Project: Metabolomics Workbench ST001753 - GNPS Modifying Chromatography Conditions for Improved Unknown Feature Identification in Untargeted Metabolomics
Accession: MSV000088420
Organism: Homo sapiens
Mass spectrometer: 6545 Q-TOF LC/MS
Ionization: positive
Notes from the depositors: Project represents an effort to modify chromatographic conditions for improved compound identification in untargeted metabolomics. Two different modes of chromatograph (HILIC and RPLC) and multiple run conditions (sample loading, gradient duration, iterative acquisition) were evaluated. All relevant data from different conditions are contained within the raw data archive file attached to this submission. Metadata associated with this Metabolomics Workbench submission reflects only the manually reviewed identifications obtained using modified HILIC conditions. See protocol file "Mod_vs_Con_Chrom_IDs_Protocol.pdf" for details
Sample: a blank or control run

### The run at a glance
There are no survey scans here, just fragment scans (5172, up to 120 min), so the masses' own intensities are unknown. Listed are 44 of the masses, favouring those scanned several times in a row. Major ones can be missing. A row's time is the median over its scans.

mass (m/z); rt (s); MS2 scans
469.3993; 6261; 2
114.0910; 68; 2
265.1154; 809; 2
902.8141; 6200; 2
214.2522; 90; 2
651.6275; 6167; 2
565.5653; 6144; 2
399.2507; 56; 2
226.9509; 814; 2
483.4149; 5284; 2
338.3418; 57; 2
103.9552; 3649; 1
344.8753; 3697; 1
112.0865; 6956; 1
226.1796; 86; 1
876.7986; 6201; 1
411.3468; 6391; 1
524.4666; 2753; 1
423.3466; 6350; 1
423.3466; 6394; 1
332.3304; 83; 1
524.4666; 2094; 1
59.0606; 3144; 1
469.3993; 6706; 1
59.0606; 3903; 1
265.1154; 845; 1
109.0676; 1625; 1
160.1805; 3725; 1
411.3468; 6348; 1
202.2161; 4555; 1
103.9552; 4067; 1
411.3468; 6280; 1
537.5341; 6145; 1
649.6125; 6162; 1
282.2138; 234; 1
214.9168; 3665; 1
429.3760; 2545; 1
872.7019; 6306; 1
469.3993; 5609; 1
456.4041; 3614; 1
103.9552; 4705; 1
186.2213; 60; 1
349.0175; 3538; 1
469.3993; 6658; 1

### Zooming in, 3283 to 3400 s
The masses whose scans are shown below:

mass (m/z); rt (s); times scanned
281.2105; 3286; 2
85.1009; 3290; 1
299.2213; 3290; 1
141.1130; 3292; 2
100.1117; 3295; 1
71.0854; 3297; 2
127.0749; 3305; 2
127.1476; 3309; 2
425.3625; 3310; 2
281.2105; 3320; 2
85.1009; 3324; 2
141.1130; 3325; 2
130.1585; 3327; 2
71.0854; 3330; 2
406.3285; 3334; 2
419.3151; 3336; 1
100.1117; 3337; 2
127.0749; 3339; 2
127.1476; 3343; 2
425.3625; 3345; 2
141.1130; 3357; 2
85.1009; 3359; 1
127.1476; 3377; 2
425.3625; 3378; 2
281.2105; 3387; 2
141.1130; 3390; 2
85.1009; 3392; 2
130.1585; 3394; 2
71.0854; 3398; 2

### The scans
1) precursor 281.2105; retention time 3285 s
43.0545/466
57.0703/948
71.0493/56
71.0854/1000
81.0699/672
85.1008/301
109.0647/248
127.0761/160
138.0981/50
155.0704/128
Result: Ion formula C17H29O3+; adduct and structure open.
Assigned peaks:
  m/z 43.0545 C3H7+
  m/z 57.0703 C4H9+
  m/z 71.0493 C4H7O+
  m/z 71.0854 C5H11+
  m/z 81.0699 C6H9+
  m/z 85.1008 C6H13+
  m/z 109.0647 C7H9O+
  m/z 127.0761 C7H11O2+
  m/z 155.0704 C8H11O3+

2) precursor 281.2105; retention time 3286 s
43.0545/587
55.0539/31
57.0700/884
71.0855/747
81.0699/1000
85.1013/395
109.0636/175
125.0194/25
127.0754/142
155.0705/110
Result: Ion formula C17H29O3+; adduct and structure open.
Assigned peaks:
  m/z 43.0545 C3H7+
  m/z 57.0700 C4H9+
  m/z 71.0855 C5H11+
  m/z 81.0699 C6H9+
  m/z 85.1013 C6H13+
  m/z 127.0754 C7H11O2+
  m/z 155.0705 C8H11O3+

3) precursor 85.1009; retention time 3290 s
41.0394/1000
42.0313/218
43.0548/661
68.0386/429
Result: Ion formula C6H13+; adduct and structure open. Possibly formed in the source.
Assigned peaks:
  m/z 41.0394 C3H5+ loss of C3H8
  m/z 43.0548 C3H7+ loss of C3H6

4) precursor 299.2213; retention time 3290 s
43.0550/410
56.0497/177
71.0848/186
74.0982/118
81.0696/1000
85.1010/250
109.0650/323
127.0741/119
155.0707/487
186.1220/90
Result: C17H31O4+; most likely C17H30O4 as [M+H]+. No structure assigned.
Structure candidates for C17H30O4 [M+H]+, most likely first:
  2-(7-methyloctoxycarbonyl)cyclohexane-1-carboxylic acid, CC(C)CCCCCCOC(=O)C1CCCCC1C(=O)O (in silico) (7%)
  Mono-isononyl-cyclohexane-1,2-dicarboxylate, CCCCC(C)CCCOC(=O)C1CCCCC1C(=O)O (5%)
  other (88%)
Assigned peaks:
  m/z 43.0550 C3H7+
  m/z 71.0848 C5H11+
  m/z 81.0696 C6H9+
  m/z 85.1010 C6H13+
  m/z 109.0650 C7H9O+
  m/z 155.0707 C8H11O3+

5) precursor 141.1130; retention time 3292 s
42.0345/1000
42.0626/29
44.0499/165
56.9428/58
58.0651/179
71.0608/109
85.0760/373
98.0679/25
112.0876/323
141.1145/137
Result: Methenamine, C6H12N4, [M+H]+, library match (level 2). SMILES C1N2CN3CN1CN(C2)C3. Class: Triazinanes.
Assigned peaks:
  m/z 42.0345 C2H4N+ loss of C4H9N3
  m/z 44.0499 C2H6N+ loss of C4H7N3
  m/z 58.0651 C3H8N+ loss of C3H5N3
  m/z 71.0608 C3H7N2+ loss of C3H6N2
  m/z 85.0760 C4H9N2+ loss of C2H4N2
  m/z 112.0876 C5H10N3+ loss of CH3N
  m/z 141.1145 precursor

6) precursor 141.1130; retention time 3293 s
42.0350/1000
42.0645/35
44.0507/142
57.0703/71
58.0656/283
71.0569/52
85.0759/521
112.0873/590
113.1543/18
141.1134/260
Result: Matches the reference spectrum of Methenamine. Formula C6H12N4, ion [M+H]+, structure C1N2CN3CN1CN(C2)C3. No standard was run, so an isomer is possible. (Triazinanes).
Assigned peaks:
  m/z 42.0350 C2H4N+ loss of C4H9N3
  m/z 58.0656 C3H8N+ loss of C3H5N3
  m/z 85.0759 C4H9N2+ loss of C2H4N2
  m/z 112.0873 C5H10N3+ loss of CH3N
  m/z 141.1134 precursor

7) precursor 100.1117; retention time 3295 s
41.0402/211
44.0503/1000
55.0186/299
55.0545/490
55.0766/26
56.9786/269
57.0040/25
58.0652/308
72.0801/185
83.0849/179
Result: C6H14N+; most likely C6H13N as [M+H]+. No structure assigned.
Assigned peaks:
  m/z 44.0503 C2H6N+ loss of C4H8
  m/z 55.0545 C4H7+ loss of C2H7N
  m/z 58.0652 C3H8N+ loss of C3H6
  m/z 72.0801 C4H10N+ loss of C2H4
  m/z 83.0849 C6H11+ loss of NH3

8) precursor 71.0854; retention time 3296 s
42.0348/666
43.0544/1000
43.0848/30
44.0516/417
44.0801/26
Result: Ion formula C5H11+; adduct and structure open. Much of the strong signal is not assigned to this ion.

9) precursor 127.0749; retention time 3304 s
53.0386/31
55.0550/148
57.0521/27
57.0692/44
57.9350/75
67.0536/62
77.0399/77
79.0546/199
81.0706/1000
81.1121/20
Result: Ion formula C7H11O2+; adduct and structure open.
Assigned peaks:
  m/z 55.0550 C4H7+ loss of C3H4O2
  m/z 57.0692 C4H9+ loss of C3H2O2
  m/z 67.0536 C5H7+ loss of C2H4O2
  m/z 79.0546 C6H7+ loss of CH4O2
  m/z 81.0706 C6H9+ loss of CH2O2

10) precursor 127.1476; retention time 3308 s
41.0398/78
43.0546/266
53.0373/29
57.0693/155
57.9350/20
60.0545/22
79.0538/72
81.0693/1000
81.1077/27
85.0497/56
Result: Ion formula C9H19+; adduct and structure open. Much of the strong signal is not assigned to this ion.

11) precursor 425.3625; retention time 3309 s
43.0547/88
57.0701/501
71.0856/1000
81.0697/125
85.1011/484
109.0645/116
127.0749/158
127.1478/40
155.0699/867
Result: C26H48O4, seen as [M+H]+. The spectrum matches DINCH, CC(C)CCCCCCOC(=O)C1CCCCC1C(=O)OCCCCCCC(C)C (MSI level 2).
Assigned peaks:
  m/z 57.0701 C4H9+ from *CC(C)C
  m/z 71.0856 C5H11+ from *CCC(C)C
  m/z 81.0697 C6H9+
  m/z 85.1011 C6H13+ from *CCCC(C)C
  m/z 109.0645 C7H9O+
  m/z 127.0749 C7H11O2+
  m/z 127.1478 C9H19+ from *CCCCCCC(C)C
  m/z 155.0699 C8H11O3+

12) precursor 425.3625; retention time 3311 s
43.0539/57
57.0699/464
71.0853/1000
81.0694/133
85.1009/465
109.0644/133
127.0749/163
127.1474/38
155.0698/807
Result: [M+H]+, C26H48O4, CC(C)CCCCCCOC(=O)C1CCCCC1C(=O)OCCCCCCC(C)C, DINCH [level 2].
Assigned peaks:
  m/z 57.0699 C4H9+ from *CC(C)C
  m/z 71.0853 C5H11+ from *CCC(C)C
  m/z 81.0694 C6H9+
  m/z 85.1009 C6H13+ from *CCCC(C)C
  m/z 109.0644 C7H9O+
  m/z 127.0749 C7H11O2+
  m/z 127.1474 C9H19+ from *CCCCCCC(C)C
  m/z 155.0698 C8H11O3+

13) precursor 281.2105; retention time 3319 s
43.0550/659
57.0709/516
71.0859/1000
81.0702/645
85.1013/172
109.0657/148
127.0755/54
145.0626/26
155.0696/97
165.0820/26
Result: Ion formula C17H29O3+; adduct and structure open.
Assigned peaks:
  m/z 43.0550 C3H7+
  m/z 57.0709 C4H9+
  m/z 71.0859 C5H11+
  m/z 81.0702 C6H9+
  m/z 85.1013 C6H13+
  m/z 109.0657 C7H9O+
  m/z 127.0755 C7H11O2+
  m/z 155.0696 C8H11O3+

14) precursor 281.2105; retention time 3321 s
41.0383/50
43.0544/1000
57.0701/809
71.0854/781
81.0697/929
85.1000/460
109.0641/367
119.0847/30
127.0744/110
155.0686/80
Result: Ion formula C17H29O3+; adduct and structure open.
Assigned peaks:
  m/z 41.0383 C3H5+
  m/z 43.0544 C3H7+
  m/z 57.0701 C4H9+
  m/z 71.0854 C5H11+
  m/z 81.0697 C6H9+
  m/z 109.0641 C7H9O+
  m/z 127.0744 C7H11O2+

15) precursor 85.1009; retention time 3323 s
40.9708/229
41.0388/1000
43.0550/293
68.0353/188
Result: Ion formula C6H13+; adduct and structure open.
Structure candidates for C6H12 [M+H]+, most likely first:
  4-Methyl-1-pentene, C=CCC(C)C (15%)
  other (85%)
Assigned peaks:
  m/z 41.0388 C3H5+ loss of C3H8
  m/z 43.0550 C3H7+ loss of C3H6

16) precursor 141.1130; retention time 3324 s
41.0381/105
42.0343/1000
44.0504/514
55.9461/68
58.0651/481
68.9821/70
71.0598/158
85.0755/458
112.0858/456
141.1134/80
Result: Methenamine, C6H12N4, [M+H]+, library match (level 2). SMILES C1N2CN3CN1CN(C2)C3. (Organoheterocyclic compounds > Triazinanes).
Assigned peaks:
  m/z 42.0343 C2H4N+ loss of C4H9N3
  m/z 44.0504 C2H6N+ loss of C4H7N3
  m/z 58.0651 C3H8N+ loss of C3H5N3
  m/z 71.0598 C3H7N2+ loss of C3H6N2
  m/z 85.0755 C4H9N2+ loss of C2H4N2
  m/z 141.1134 precursor

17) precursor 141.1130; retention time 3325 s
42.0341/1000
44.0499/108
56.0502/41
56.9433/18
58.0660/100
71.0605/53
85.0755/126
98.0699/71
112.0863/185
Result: Level 2: Methenamine | C6H12N4 | [M+H]+ | C1N2CN3CN1CN(C2)C3. Belongs to Organoheterocyclic compounds / Triazinanes.
Assigned peaks:
  m/z 42.0341 C2H4N+ loss of C4H9N3
  m/z 44.0499 C2H6N+ loss of C4H7N3
  m/z 58.0660 C3H8N+ loss of C3H5N3
  m/z 71.0605 C3H7N2+ loss of C3H6N2
  m/z 85.0755 C4H9N2+ loss of C2H4N2
  m/z 112.0863 C5H10N3+ loss of CH3N

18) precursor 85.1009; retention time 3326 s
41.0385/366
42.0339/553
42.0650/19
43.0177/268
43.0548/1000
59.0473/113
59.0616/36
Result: Ion formula C6H13+; adduct and structure open. Another ion of the same compound would help confirm this.
Assigned peaks:
  m/z 41.0385 C3H5+ loss of C3H8
  m/z 43.0548 C3H7+ loss of C3H6

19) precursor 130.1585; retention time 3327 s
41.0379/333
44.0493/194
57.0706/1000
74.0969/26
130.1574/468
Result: Ion formula C8H20N+; adduct and structure open. Class: Organonitrogen compounds.
Assigned peaks:
  m/z 41.0379 C3H5+
  m/z 44.0493 C2H6N+ loss of C6H14
  m/z 57.0706 C4H9+ loss of C4H11N

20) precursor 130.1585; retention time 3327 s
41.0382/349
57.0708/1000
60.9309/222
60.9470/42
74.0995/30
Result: Ion formula C8H20N+; adduct and structure open. Class: Organonitrogen compounds.
Assigned peaks:
  m/z 41.0382 C3H5+
  m/z 57.0708 C4H9+ loss of C4H11N

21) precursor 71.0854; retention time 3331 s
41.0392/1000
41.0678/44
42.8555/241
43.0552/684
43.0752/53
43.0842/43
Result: Ion formula C5H11+; adduct and structure open.
Assigned peaks:
  m/z 41.0392 C3H5+ loss of C2H6
  m/z 43.0552 C3H7+ loss of C2H4

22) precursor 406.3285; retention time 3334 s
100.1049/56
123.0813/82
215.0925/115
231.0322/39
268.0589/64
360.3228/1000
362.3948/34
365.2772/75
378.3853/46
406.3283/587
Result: Tentative composition C23H45NNaO3+. Another ion of the same compound would help confirm this.
Assigned peaks:
  m/z 123.0813 C8H11O+
  m/z 360.3228 C22H43NNaO+ loss of CH2O2
  m/z 406.3283 precursor

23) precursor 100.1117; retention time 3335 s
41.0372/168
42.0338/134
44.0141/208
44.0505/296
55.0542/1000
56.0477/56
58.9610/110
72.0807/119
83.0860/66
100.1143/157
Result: C6H14N+; most likely C6H13N as [M+H]+. No structure assigned.
Assigned peaks:
  m/z 42.0338 C2H4N+ loss of C4H10
  m/z 44.0505 C2H6N+ loss of C4H8
  m/z 55.0542 C4H7+ loss of C2H7N
  m/z 72.0807 C4H10N+ loss of C2H4
  m/z 83.0860 C6H11+ loss of NH3

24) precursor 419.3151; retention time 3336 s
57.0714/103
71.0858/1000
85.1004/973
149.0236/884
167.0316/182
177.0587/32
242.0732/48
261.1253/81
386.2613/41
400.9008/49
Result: Tentative formulas, best first: C26H43O4+ 0.79. If right, neutral C26H42O4, [M+H]+. If C26H43O4+: peaks explained: 149.0236 C8H5O3+, 85.1004 C6H13+, 71.0858 C5H11+. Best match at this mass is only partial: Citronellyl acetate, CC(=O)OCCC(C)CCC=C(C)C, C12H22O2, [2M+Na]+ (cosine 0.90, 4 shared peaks).

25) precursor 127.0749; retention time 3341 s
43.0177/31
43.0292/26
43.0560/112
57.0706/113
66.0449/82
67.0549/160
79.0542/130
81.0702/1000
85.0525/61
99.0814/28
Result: Ion formula C7H11O2+; adduct and structure open.
Assigned peaks:
  m/z 57.0706 C4H9+ loss of C3H2O2
  m/z 67.0549 C5H7+ loss of C2H4O2
  m/z 79.0542 C6H7+ loss of CH4O2
  m/z 81.0702 C6H9+ loss of CH2O2

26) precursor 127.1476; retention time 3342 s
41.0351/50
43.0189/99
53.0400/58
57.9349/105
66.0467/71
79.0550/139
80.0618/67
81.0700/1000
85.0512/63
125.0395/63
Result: Tentative composition C9H19+. This spectrum alone may not be enough to confirm it. Much of the strong signal is not assigned to this ion.

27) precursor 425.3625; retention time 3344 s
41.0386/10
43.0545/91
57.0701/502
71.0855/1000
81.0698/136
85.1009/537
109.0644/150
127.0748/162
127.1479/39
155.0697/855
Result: Putatively DINCH (C26H48O4, [M+H]+): CC(C)CCCCCCOC(=O)C1CCCCC1C(=O)OCCCCCCC(C)C.
Assigned peaks:
  m/z 57.0701 C4H9+ from *CC(C)C
  m/z 71.0855 C5H11+ from *CCC(C)C
  m/z 81.0698 C6H9+
  m/z 85.1009 C6H13+ from *CCCC(C)C
  m/z 109.0644 C7H9O+
  m/z 127.0748 C7H11O2+
  m/z 127.1479 C9H19+ from *CCCCCCC(C)C
  m/z 155.0697 C8H11O3+

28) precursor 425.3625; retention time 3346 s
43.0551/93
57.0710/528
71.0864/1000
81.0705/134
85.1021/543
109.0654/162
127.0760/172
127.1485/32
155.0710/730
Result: [M+H]+, C26H48O4, CC(C)CCCCCCOC(=O)C1CCCCC1C(=O)OCCCCCCC(C)C, DINCH [level 2].
Assigned peaks:
  m/z 57.0710 C4H9+ from *CC(C)C
  m/z 71.0864 C5H11+ from *CCC(C)C
  m/z 81.0705 C6H9+
  m/z 85.1021 C6H13+ from *CCCC(C)C
  m/z 109.0654 C7H9O+
  m/z 127.0760 C7H11O2+
  m/z 127.1485 C9H19+ from *CCCCCCC(C)C
  m/z 155.0710 C8H11O3+

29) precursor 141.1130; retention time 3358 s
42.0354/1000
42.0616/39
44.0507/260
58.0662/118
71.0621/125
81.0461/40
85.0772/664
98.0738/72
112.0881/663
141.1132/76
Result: Tentative composition C6H13N4+. Another ion of the same compound would help confirm this.
Assigned peaks:
  m/z 58.0662 C3H8N+ loss of C3H5N3
  m/z 85.0772 C4H9N2+ loss of C2H4N2
  m/z 112.0881 C5H10N3+ loss of CH3N
  m/z 141.1132 precursor

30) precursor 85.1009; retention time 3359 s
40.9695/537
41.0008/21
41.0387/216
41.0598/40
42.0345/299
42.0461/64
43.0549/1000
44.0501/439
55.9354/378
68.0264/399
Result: Ion formula C6H13+; adduct and structure open. Much of the strong signal is not assigned to this ion.

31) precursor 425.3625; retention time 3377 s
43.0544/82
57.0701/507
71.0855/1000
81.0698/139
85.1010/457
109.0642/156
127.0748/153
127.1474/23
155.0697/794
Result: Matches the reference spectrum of DINCH. Formula C26H48O4, ion [M+H]+, structure C(CCCCC(C)C)COC(=O)C1CCCCC1C(=O)OCCCCCCC(C)C.
Assigned peaks:
  m/z 57.0701 C4H9+ from *CC(C)C
  m/z 71.0855 C5H11+ from *CCC(C)C
  m/z 81.0698 C6H9+
  m/z 85.1010 C6H13+ from *CCCC(C)C
  m/z 109.0642 C7H9O+
  m/z 127.0748 C7H11O2+
  m/z 127.1474 C9H19+ from *CCCCCCC(C)C
  m/z 155.0697 C8H11O3+

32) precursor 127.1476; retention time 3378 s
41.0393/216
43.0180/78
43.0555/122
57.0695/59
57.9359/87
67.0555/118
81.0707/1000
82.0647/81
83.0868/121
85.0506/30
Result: Tentative composition C9H19+. This spectrum alone may not be enough to confirm it. Much of the strong signal is not assigned to this ion.

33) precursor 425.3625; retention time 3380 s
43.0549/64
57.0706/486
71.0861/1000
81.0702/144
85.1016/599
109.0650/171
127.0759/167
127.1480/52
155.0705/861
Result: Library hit: DINCH; C26H48O4; [M+H]+; CC(C)CCCCCCOC(=O)C1CCCCC1C(=O)OCCCCCCC(C)C.
Assigned peaks:
  m/z 57.0706 C4H9+ from *CC(C)C
  m/z 71.0861 C5H11+ from *CCC(C)C
  m/z 81.0702 C6H9+
  m/z 85.1016 C6H13+ from *CCCC(C)C
  m/z 109.0650 C7H9O+
  m/z 127.0759 C7H11O2+
  m/z 127.1480 C9H19+ from *CCCCCCC(C)C
  m/z 155.0705 C8H11O3+

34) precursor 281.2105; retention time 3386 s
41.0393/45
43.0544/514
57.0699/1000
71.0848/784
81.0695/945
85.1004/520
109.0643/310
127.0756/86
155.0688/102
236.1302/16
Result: Ion formula C17H29O3+; adduct and structure open.
Assigned peaks:
  m/z 41.0393 C3H5+
  m/z 43.0544 C3H7+
  m/z 57.0699 C4H9+
  m/z 71.0848 C5H11+
  m/z 81.0695 C6H9+
  m/z 85.1004 C6H13+
  m/z 109.0643 C7H9O+
  m/z 127.0756 C7H11O2+

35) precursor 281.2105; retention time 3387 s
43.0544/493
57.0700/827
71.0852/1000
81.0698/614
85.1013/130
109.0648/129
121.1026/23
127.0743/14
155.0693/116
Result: Ion formula C17H29O3+; adduct and structure open.
Assigned peaks:
  m/z 43.0544 C3H7+
  m/z 57.0700 C4H9+
  m/z 71.0852 C5H11+
  m/z 81.0698 C6H9+
  m/z 85.1013 C6H13+
  m/z 109.0648 C7H9O+
  m/z 155.0693 C8H11O3+

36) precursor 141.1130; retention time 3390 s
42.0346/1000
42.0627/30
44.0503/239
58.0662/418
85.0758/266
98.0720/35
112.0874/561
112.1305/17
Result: Neutral formula C6H12N4 ([M+H]+); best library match Methenamine, SMILES C1N2CN3CN1CN(C2)C3. Belongs to Organoheterocyclic compounds > Triazinanes.
Assigned peaks:
  m/z 42.0346 C2H4N+ loss of C4H9N3
  m/z 44.0503 C2H6N+ loss of C4H7N3
  m/z 58.0662 C3H8N+ loss of C3H5N3
  m/z 85.0758 C4H9N2+ loss of C2H4N2
  m/z 98.0720 C4H8N3+ loss of C2H5N
  m/z 112.0874 C5H10N3+ loss of CH3N

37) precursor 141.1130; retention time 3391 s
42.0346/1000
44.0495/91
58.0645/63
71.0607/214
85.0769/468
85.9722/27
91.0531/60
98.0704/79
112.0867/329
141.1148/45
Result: Putatively Methenamine (C6H12N4, [M+H]+): C1N2CN3CN1CN(C2)C3. (Organoheterocyclic compounds / Triazinanes).
Assigned peaks:
  m/z 42.0346 C2H4N+ loss of C4H9N3
  m/z 44.0495 C2H6N+ loss of C4H7N3
  m/z 58.0645 C3H8N+ loss of C3H5N3
  m/z 71.0607 C3H7N2+ loss of C3H6N2
  m/z 85.0769 C4H9N2+ loss of C2H4N2
  m/z 98.0704 C4H8N3+ loss of C2H5N
  m/z 112.0867 C5H10N3+ loss of CH3N
  m/z 141.1148 precursor

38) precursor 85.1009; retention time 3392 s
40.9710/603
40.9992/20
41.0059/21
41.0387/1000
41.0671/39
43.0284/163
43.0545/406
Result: Ion formula C6H13+; adduct and structure open.
Assigned peaks:
  m/z 41.0387 C3H5+ loss of C3H8
  m/z 43.0545 C3H7+ loss of C3H6

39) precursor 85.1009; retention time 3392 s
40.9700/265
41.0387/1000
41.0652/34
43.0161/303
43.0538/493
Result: Ion formula C6H13+; adduct and structure open.
Structure candidates for C6H12 [M+H]+, most likely first:
  4-Methyl-1-pentene, C=CCC(C)C (15%)
  other (85%)
Assigned peaks:
  m/z 41.0387 C3H5+ loss of C3H8
  m/z 43.0538 C3H7+ loss of C3H6

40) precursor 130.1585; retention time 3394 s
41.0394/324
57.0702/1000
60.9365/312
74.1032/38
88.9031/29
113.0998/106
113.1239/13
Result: Ion formula C8H20N+; adduct and structure open. Class: Organonitrogen compounds.
Assigned peaks:
  m/z 41.0394 C3H5+
  m/z 57.0702 C4H9+ loss of C4H11N

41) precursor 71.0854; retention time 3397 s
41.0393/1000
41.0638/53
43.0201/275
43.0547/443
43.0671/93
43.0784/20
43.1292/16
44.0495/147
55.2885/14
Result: Ion formula C5H11+; adduct and structure open. This scan alone may not settle the call.
Assigned peaks:
  m/z 41.0393 C3H5+ loss of C2H6
  m/z 43.0547 C3H7+ loss of C2H4

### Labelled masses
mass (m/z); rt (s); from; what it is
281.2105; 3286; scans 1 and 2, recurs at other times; C17H29O3+ (perhaps background, or a peak's tail)
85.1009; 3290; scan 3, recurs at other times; C6H13+ (perhaps background, or a peak's tail)
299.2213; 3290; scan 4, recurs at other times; probably C17H30O4 [M+H]+ (perhaps background, or a peak's tail)
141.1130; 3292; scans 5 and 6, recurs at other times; putatively Methenamine, C6H12N4 [M+H]+, usually a lab contaminant (perhaps background, or a peak's tail)
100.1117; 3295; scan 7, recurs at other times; probably C6H13N [M+H]+ (perhaps background, or a peak's tail)
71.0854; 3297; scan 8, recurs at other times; probably C5H11+ (the spectrum may be mixed) (perhaps background, or a peak's tail)
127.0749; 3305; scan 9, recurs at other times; C7H11O2+ (perhaps background, or a peak's tail)
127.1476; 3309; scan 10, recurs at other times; probably C9H19+ (the spectrum may be mixed) (perhaps background, or a peak's tail)
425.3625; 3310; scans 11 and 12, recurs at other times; putatively DINCH, C26H48O4 [M+H]+, usually a lab contaminant (perhaps background, or a peak's tail)
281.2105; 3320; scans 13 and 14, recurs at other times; C17H29O3+ (perhaps background, or a peak's tail)
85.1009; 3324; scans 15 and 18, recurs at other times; C6H13+ (perhaps background, or a peak's tail)
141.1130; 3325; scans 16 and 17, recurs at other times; putatively Methenamine, C6H12N4 [M+H]+, usually a lab contaminant (perhaps background, or a peak's tail)
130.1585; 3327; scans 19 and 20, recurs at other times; C8H20N+ (perhaps background, or a peak's tail)
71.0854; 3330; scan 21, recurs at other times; C5H11+ (perhaps background, or a peak's tail)
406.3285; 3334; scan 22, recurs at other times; tentatively C23H45NNaO3+ (perhaps background, or a peak's tail)
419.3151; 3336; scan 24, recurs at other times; unassigned (perhaps background, or a peak's tail)
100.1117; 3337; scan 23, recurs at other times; probably C6H13N [M+H]+ (perhaps background, or a peak's tail)
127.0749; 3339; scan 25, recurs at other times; C7H11O2+ (perhaps background, or a peak's tail)
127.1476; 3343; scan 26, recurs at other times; tentatively C9H19+ (the spectrum may be mixed) (perhaps background, or a peak's tail)
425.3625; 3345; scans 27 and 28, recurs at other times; putatively DINCH, C26H48O4 [M+H]+, usually a lab contaminant (perhaps background, or a peak's tail)
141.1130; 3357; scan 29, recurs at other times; tentatively C6H13N4+ (perhaps background, or a peak's tail)
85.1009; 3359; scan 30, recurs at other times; probably C6H13+ (the spectrum may be mixed) (perhaps background, or a peak's tail)
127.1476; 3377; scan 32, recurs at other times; tentatively C9H19+ (the spectrum may be mixed) (perhaps background, or a peak's tail)
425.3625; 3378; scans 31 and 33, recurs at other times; putatively DINCH, C26H48O4 [M+H]+, usually a lab contaminant (perhaps background, or a peak's tail)
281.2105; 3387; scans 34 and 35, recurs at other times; C17H29O3+ (perhaps background, or a peak's tail)
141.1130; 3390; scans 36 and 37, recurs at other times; putatively Methenamine, C6H12N4 [M+H]+, usually a lab contaminant (perhaps background, or a peak's tail)
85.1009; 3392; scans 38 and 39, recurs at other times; C6H13+ (perhaps background, or a peak's tail)
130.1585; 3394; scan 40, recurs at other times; C8H20N+ (perhaps background, or a peak's tail)
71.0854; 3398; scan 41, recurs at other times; probably C5H11+ (perhaps background, or a peak's tail)